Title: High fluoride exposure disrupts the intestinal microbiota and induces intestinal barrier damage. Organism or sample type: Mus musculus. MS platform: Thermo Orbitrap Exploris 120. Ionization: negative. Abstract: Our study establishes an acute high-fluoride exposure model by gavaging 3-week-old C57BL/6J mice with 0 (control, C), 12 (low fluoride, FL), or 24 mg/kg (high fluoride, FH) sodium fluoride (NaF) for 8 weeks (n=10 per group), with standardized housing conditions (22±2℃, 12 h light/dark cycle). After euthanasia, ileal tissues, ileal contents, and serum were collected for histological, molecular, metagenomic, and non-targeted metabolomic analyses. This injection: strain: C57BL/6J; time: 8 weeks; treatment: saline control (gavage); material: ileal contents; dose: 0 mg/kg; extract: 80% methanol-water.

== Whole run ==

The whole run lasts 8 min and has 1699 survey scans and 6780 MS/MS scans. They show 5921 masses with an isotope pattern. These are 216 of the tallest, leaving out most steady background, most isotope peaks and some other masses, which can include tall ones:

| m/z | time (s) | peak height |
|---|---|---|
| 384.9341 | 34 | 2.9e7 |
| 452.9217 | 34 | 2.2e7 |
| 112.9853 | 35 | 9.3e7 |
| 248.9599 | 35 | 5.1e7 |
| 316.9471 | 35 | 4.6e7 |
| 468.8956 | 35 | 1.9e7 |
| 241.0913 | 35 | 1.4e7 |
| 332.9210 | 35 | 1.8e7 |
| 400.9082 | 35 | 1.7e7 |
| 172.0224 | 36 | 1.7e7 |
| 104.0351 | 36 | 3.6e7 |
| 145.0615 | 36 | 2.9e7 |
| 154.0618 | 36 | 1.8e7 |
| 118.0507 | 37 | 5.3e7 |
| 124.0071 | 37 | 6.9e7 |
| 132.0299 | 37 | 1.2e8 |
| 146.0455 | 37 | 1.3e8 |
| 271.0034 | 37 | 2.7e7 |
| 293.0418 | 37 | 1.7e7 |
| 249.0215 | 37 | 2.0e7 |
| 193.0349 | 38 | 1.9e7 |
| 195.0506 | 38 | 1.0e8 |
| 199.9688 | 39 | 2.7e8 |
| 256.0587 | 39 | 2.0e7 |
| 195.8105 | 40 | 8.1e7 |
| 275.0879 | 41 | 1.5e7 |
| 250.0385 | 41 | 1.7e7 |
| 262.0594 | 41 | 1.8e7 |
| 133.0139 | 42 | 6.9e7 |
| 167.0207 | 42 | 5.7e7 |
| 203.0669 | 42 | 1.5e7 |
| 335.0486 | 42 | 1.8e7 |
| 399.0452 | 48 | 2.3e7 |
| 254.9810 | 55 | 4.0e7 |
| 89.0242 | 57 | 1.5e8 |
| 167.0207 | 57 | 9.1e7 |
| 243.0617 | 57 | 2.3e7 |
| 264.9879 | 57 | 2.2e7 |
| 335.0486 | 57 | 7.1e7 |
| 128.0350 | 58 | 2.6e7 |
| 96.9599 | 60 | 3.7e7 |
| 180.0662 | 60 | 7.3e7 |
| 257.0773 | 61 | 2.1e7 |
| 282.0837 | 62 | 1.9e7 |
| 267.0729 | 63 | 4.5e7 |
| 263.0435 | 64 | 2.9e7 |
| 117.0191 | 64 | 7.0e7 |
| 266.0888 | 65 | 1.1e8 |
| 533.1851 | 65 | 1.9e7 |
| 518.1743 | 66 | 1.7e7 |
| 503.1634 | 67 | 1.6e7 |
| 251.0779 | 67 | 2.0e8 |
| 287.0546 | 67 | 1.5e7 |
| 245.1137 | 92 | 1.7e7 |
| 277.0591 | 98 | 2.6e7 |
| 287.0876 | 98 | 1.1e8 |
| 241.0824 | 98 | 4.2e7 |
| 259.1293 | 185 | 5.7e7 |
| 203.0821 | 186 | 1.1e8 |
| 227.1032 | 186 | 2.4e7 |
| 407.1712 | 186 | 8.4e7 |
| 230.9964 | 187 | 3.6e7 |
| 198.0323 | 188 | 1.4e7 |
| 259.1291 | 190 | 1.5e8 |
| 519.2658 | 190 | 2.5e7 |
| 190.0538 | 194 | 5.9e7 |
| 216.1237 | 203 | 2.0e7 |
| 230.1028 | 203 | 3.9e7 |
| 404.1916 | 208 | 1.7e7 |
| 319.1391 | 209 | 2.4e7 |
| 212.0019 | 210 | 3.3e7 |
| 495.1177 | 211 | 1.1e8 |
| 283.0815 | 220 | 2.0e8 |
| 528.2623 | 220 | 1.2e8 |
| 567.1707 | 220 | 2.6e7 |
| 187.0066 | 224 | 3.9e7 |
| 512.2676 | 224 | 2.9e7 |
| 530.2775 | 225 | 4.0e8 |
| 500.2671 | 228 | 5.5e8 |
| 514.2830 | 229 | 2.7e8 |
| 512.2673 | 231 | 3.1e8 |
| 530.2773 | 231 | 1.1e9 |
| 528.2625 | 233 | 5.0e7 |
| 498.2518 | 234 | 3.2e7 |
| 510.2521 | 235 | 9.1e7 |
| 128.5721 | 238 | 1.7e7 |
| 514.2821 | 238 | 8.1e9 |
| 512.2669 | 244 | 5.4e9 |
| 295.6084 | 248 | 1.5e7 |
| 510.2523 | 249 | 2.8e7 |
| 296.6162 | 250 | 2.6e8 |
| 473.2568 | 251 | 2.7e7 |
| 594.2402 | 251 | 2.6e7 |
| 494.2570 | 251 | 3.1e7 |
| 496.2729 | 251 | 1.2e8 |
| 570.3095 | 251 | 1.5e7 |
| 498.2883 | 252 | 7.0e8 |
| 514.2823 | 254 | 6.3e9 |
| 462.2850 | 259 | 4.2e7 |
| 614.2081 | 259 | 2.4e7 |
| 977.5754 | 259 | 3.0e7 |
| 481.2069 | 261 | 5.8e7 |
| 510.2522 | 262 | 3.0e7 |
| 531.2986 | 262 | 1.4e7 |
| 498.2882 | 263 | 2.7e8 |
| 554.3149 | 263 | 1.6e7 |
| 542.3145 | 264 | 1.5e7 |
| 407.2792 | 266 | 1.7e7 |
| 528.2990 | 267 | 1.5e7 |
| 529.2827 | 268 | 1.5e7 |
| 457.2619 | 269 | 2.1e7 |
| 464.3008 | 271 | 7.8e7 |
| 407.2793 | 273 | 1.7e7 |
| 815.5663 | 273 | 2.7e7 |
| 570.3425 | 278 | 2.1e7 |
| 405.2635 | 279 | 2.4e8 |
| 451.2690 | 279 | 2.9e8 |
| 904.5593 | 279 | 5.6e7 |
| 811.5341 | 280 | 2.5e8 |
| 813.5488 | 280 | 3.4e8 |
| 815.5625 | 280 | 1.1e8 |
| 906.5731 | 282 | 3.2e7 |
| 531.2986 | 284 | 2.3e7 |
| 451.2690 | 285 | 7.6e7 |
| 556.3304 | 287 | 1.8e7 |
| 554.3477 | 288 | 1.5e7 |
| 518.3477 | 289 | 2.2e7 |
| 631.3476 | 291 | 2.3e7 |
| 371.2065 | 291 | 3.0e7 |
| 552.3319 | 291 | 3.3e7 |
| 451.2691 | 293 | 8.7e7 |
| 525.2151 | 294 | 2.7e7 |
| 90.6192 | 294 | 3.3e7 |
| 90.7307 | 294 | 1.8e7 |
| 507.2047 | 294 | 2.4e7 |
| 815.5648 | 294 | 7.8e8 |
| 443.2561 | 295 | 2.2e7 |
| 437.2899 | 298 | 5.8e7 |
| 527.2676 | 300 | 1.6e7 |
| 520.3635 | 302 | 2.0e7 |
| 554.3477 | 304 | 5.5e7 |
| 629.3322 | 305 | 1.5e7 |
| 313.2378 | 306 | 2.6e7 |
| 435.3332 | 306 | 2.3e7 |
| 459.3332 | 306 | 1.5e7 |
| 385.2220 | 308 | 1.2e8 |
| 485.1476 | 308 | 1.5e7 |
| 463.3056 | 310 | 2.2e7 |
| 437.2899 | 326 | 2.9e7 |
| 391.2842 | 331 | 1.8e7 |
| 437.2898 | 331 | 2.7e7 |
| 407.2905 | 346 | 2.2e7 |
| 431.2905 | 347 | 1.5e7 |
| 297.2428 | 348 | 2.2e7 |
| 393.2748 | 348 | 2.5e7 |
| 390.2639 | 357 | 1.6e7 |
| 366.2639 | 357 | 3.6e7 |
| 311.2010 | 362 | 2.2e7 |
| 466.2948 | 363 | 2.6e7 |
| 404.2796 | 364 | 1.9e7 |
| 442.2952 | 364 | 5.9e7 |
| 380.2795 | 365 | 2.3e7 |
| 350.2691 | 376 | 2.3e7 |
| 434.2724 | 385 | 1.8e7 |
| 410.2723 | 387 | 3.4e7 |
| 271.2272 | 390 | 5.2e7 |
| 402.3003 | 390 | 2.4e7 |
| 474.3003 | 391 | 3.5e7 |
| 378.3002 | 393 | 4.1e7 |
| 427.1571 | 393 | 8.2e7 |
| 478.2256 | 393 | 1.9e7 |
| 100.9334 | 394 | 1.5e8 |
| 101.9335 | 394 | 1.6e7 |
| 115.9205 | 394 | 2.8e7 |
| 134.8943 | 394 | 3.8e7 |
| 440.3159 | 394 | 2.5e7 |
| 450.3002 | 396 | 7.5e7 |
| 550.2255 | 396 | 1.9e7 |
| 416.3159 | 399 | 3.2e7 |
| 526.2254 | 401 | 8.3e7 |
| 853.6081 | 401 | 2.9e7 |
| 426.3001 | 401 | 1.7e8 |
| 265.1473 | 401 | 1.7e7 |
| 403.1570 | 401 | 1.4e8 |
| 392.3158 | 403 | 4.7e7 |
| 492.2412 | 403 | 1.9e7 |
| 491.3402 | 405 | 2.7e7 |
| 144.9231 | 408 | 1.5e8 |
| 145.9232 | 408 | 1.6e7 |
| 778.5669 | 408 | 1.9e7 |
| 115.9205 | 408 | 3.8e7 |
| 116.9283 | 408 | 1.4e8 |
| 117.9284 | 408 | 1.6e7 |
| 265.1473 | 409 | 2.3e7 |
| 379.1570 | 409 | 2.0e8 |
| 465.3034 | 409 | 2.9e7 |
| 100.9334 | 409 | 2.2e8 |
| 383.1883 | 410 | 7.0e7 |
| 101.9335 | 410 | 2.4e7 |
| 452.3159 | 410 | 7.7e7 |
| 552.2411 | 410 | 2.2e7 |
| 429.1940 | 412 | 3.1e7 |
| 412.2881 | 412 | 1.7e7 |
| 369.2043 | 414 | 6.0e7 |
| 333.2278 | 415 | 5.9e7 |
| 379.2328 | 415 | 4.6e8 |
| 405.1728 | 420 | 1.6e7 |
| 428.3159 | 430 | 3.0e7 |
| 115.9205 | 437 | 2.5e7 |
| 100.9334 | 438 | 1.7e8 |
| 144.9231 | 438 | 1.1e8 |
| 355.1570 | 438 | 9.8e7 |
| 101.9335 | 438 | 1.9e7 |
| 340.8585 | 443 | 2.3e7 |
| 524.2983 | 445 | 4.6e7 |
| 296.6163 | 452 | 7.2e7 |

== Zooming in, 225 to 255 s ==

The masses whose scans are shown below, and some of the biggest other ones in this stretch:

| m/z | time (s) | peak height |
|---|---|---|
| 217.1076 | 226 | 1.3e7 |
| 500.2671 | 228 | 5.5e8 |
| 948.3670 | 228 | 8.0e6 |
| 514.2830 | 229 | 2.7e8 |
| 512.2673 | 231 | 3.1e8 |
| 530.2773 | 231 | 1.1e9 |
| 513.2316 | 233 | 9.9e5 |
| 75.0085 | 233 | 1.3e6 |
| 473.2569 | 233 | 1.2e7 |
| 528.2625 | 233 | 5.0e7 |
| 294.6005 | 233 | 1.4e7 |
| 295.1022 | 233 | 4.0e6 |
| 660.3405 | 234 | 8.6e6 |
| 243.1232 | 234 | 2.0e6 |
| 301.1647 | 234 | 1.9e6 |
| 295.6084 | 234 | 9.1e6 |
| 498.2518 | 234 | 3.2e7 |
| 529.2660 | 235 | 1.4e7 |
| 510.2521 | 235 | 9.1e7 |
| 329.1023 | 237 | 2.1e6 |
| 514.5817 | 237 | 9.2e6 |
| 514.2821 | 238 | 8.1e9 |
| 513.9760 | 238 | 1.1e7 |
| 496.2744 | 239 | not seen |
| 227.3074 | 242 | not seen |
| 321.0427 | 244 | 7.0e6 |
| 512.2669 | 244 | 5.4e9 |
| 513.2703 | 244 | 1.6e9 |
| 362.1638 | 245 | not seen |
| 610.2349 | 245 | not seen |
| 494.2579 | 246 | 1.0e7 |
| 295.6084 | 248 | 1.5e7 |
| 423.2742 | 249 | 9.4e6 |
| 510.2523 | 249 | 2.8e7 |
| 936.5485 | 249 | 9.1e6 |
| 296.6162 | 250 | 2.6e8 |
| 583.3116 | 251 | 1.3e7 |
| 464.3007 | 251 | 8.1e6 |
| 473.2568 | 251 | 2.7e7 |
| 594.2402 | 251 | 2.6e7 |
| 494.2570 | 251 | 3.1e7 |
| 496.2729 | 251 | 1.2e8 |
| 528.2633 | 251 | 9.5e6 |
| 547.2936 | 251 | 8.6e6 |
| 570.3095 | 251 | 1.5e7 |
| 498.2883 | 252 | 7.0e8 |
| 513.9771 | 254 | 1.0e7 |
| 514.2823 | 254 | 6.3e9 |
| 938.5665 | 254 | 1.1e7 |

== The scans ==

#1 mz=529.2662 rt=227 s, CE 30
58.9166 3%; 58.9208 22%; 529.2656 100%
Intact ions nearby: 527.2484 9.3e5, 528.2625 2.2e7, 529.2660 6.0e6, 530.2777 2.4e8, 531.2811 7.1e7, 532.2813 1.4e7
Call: Tentative composition C26H42NO8S-. The selected precursor is its M+1 isotope peak.

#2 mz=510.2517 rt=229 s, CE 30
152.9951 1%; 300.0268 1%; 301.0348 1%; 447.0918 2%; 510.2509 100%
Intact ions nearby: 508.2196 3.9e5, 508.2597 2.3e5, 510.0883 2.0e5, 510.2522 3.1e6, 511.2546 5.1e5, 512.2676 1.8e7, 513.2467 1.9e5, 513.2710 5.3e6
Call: Tentative composition C26H40NO7S-. This ion alone may not settle the call.

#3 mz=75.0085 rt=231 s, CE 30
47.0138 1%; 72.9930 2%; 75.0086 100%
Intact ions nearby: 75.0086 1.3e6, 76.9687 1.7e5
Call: Composition C2H3O3-; not identified further. A better scan would help confirm this.

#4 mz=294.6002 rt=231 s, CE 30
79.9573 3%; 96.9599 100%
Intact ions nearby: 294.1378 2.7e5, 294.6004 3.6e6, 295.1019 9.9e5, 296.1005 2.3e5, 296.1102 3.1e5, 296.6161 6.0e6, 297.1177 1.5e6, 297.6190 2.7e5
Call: Likely multiply charged ion. This ion alone may not settle the call.

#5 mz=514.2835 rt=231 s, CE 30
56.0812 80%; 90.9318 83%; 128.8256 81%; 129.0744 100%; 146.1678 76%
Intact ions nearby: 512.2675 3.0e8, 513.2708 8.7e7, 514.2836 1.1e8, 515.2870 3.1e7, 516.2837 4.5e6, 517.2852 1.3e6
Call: Tentative composition C26H44NO7S-. Some main peaks are unassigned, so the spectrum may be mixed.

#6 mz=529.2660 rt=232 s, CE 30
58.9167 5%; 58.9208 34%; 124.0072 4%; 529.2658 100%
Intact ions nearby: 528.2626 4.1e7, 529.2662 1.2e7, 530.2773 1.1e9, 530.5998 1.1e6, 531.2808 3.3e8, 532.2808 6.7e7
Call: Tentative composition C26H42NO8S-. The selected precursor is its M+1 isotope peak.

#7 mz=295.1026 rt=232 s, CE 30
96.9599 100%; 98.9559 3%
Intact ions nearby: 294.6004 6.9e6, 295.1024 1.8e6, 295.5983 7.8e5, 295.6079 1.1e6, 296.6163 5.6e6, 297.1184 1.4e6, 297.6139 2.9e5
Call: Likely inorganic or metal-containing ion. The spectrum may be mixed.

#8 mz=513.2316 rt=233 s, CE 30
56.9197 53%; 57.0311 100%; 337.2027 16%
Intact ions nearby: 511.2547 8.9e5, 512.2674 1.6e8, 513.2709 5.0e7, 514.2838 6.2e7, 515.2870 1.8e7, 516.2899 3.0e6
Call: Composition C25H37O11-; not identified further. A better scan would help confirm this. The spectrum may be mixed.

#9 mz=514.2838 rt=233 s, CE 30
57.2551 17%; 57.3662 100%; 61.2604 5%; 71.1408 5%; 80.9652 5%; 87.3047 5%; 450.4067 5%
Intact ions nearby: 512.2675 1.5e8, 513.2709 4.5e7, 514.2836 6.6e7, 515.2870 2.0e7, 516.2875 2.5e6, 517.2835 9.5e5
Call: Tentative composition C26H44NO7S-. A better scan would help confirm this. Some main peaks are unassigned, so the spectrum may be mixed.

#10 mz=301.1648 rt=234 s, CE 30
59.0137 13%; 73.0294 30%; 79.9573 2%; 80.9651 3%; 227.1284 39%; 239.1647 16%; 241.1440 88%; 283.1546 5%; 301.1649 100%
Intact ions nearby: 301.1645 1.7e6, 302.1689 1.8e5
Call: Composition C15H25O6-; not identified further.
Fragment ions: 301.1649: C15H25O6- (precursor); 283.1546: C15H23O5- (H2O lost); 241.1440: C13H21O4- (C2H4O2 lost); 239.1647: C14H23O3- (CH2O3 lost); 227.1284: C12H19O4- (C3H6O2 lost); 73.0294: C3H5O2-; 59.0137: C2H3O2-

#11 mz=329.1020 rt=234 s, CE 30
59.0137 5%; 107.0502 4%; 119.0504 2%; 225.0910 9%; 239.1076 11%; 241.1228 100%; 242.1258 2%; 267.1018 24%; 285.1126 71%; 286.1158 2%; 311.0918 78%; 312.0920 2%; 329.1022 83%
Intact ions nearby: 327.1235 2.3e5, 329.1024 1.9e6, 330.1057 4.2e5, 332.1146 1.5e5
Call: Likely formula C18H18O6 ([M-H]-, ion C18H17O6-).
Structure candidates for C18H18O6 [M-H]-, most likely first: O=C(O)CCc1ccc(O)c(-c2cc(CCC(=O)O)ccc2O)c1 (0.45); CCc1cc(Cc2cc(C)c(O)c(C(=O)O)c2)cc(C(=O)O)c1O (0.06); O=C(O)CCc1ccc(O)c(-c2ccc(O)c(CCC(=O)O)c2)c1 (in silico) (0.03); not listed (0.46)
Fragment ions: 329.1022: C18H17O6- (precursor); 311.0918: C18H15O5- (H2O lost); 285.1126: C17H17O4- (CO2 lost); 267.1018: C17H15O3- (CH2O3 lost); 241.1228: C16H17O2- (C2O4 lost); 239.1076: C16H15O2- (C2H2O4 lost); 225.0910: C15H13O2-; 59.0137: C2H3O2-

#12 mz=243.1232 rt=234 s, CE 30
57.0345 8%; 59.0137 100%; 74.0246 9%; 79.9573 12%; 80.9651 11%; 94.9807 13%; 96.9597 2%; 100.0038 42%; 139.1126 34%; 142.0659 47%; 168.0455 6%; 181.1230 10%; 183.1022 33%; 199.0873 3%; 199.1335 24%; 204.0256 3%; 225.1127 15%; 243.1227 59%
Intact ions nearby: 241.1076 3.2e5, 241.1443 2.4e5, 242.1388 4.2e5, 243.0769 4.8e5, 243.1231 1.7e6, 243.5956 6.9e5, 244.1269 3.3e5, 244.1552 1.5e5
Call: Composition C12H19O5-; not identified further. A better scan would help confirm this.
Fragment ions: 243.1227: C12H19O5- (precursor); 225.1127: C12H17O4- (H2O lost); 199.1335: C11H19O3- (CO2 lost); 183.1022: C10H15O3- (C2H4O2 lost); 181.1230: C11H17O2- (CH2O3 lost); 139.1126: C9H15O-; 59.0137: C2H3O2-; 57.0345: C3H5O-

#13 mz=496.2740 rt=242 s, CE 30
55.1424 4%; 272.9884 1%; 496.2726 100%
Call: Tentative composition C26H42NO6S-. This ion alone may not settle the call.

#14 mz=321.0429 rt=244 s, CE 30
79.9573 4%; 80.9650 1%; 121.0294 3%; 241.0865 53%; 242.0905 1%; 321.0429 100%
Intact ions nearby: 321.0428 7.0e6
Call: Composition C15H13O6S-; not identified further.
Fragment ions: 321.0429: C15H13O6S- (precursor); 241.0865: C15H13O3- (SO3 lost); 121.0294: C7H5O2-

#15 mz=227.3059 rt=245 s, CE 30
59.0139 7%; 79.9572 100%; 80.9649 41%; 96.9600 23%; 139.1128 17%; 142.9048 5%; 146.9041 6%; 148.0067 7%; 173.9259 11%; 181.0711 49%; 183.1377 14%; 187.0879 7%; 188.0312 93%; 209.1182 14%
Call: Not annotated.

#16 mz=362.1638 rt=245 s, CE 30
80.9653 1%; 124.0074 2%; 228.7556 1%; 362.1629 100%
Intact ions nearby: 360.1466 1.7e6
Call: Likely formula C16H29NO6S ([M-H]-, ion C16H28NO6S-). A better scan would help confirm this.
Fragment ions: 362.1629: C16H28NO6S- (precursor); 124.0074: C2H6NO3S-; 80.9653: HO3S-

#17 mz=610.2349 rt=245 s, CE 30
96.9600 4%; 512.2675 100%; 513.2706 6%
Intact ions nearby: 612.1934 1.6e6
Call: Tentative composition C26H44NO11S2-. Class: Steroids and steroid derivatives.
Fragment ions: 512.2675: C26H42NO7S- (H2O4S lost); 96.9600: HO4S-

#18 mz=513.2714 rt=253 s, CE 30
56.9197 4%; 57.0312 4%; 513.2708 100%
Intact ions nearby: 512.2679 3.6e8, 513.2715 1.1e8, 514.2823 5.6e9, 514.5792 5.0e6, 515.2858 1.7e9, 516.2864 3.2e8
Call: Tentative composition C26H41O10-. This ion alone may not settle the call.

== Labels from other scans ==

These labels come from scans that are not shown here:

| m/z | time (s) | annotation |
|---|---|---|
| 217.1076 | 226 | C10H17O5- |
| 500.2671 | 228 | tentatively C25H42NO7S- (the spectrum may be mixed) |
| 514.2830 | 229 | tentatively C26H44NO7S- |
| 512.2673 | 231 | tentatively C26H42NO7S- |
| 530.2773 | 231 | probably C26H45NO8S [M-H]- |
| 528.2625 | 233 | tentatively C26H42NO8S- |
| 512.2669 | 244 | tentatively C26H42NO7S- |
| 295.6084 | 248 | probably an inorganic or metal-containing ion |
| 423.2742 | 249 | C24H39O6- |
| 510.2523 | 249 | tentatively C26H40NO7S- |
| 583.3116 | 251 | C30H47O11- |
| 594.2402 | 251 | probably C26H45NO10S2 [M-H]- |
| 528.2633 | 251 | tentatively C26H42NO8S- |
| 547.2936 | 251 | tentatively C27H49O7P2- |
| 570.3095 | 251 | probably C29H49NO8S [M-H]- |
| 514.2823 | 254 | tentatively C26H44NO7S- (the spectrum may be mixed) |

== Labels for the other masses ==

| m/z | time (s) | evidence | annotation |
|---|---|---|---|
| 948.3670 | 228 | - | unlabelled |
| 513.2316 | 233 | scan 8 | probably C25H37O11- (the spectrum may be mixed) |
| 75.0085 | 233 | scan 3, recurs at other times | probably C2H3O3- (perhaps background, or a peak's tail) |
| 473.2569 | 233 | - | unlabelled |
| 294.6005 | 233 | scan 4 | probably a multiply charged ion |
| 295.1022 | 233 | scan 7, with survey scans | probably an isotope peak of 294.6005 |
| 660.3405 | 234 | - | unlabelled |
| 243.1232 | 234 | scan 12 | probably C12H19O5- |
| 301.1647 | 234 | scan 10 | C15H25O6- |
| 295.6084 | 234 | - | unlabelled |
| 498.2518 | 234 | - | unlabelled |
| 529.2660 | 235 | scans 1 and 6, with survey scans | probably an isotope peak of 528.2625 |
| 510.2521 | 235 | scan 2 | tentatively C26H40NO7S- |
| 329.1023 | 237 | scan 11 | probably C18H18O6 [M-H]- |
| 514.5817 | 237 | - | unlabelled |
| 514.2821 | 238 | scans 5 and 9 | tentatively C26H44NO7S- (the spectrum may be mixed) |
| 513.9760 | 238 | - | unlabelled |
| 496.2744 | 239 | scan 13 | tentatively C26H42NO6S- (not in the survey scan, so doubtful) |
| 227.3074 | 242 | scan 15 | unlabelled |
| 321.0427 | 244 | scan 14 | C15H13O6S- |
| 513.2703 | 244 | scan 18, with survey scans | probably an isotope peak of 512.2669, and not the ion that its scan alone suggests |
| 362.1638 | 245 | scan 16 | probably C16H29NO6S [M-H]- (not in the survey scan, so doubtful) |
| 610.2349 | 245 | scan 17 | tentatively C26H44NO11S2- (not in the survey scan, so doubtful) |
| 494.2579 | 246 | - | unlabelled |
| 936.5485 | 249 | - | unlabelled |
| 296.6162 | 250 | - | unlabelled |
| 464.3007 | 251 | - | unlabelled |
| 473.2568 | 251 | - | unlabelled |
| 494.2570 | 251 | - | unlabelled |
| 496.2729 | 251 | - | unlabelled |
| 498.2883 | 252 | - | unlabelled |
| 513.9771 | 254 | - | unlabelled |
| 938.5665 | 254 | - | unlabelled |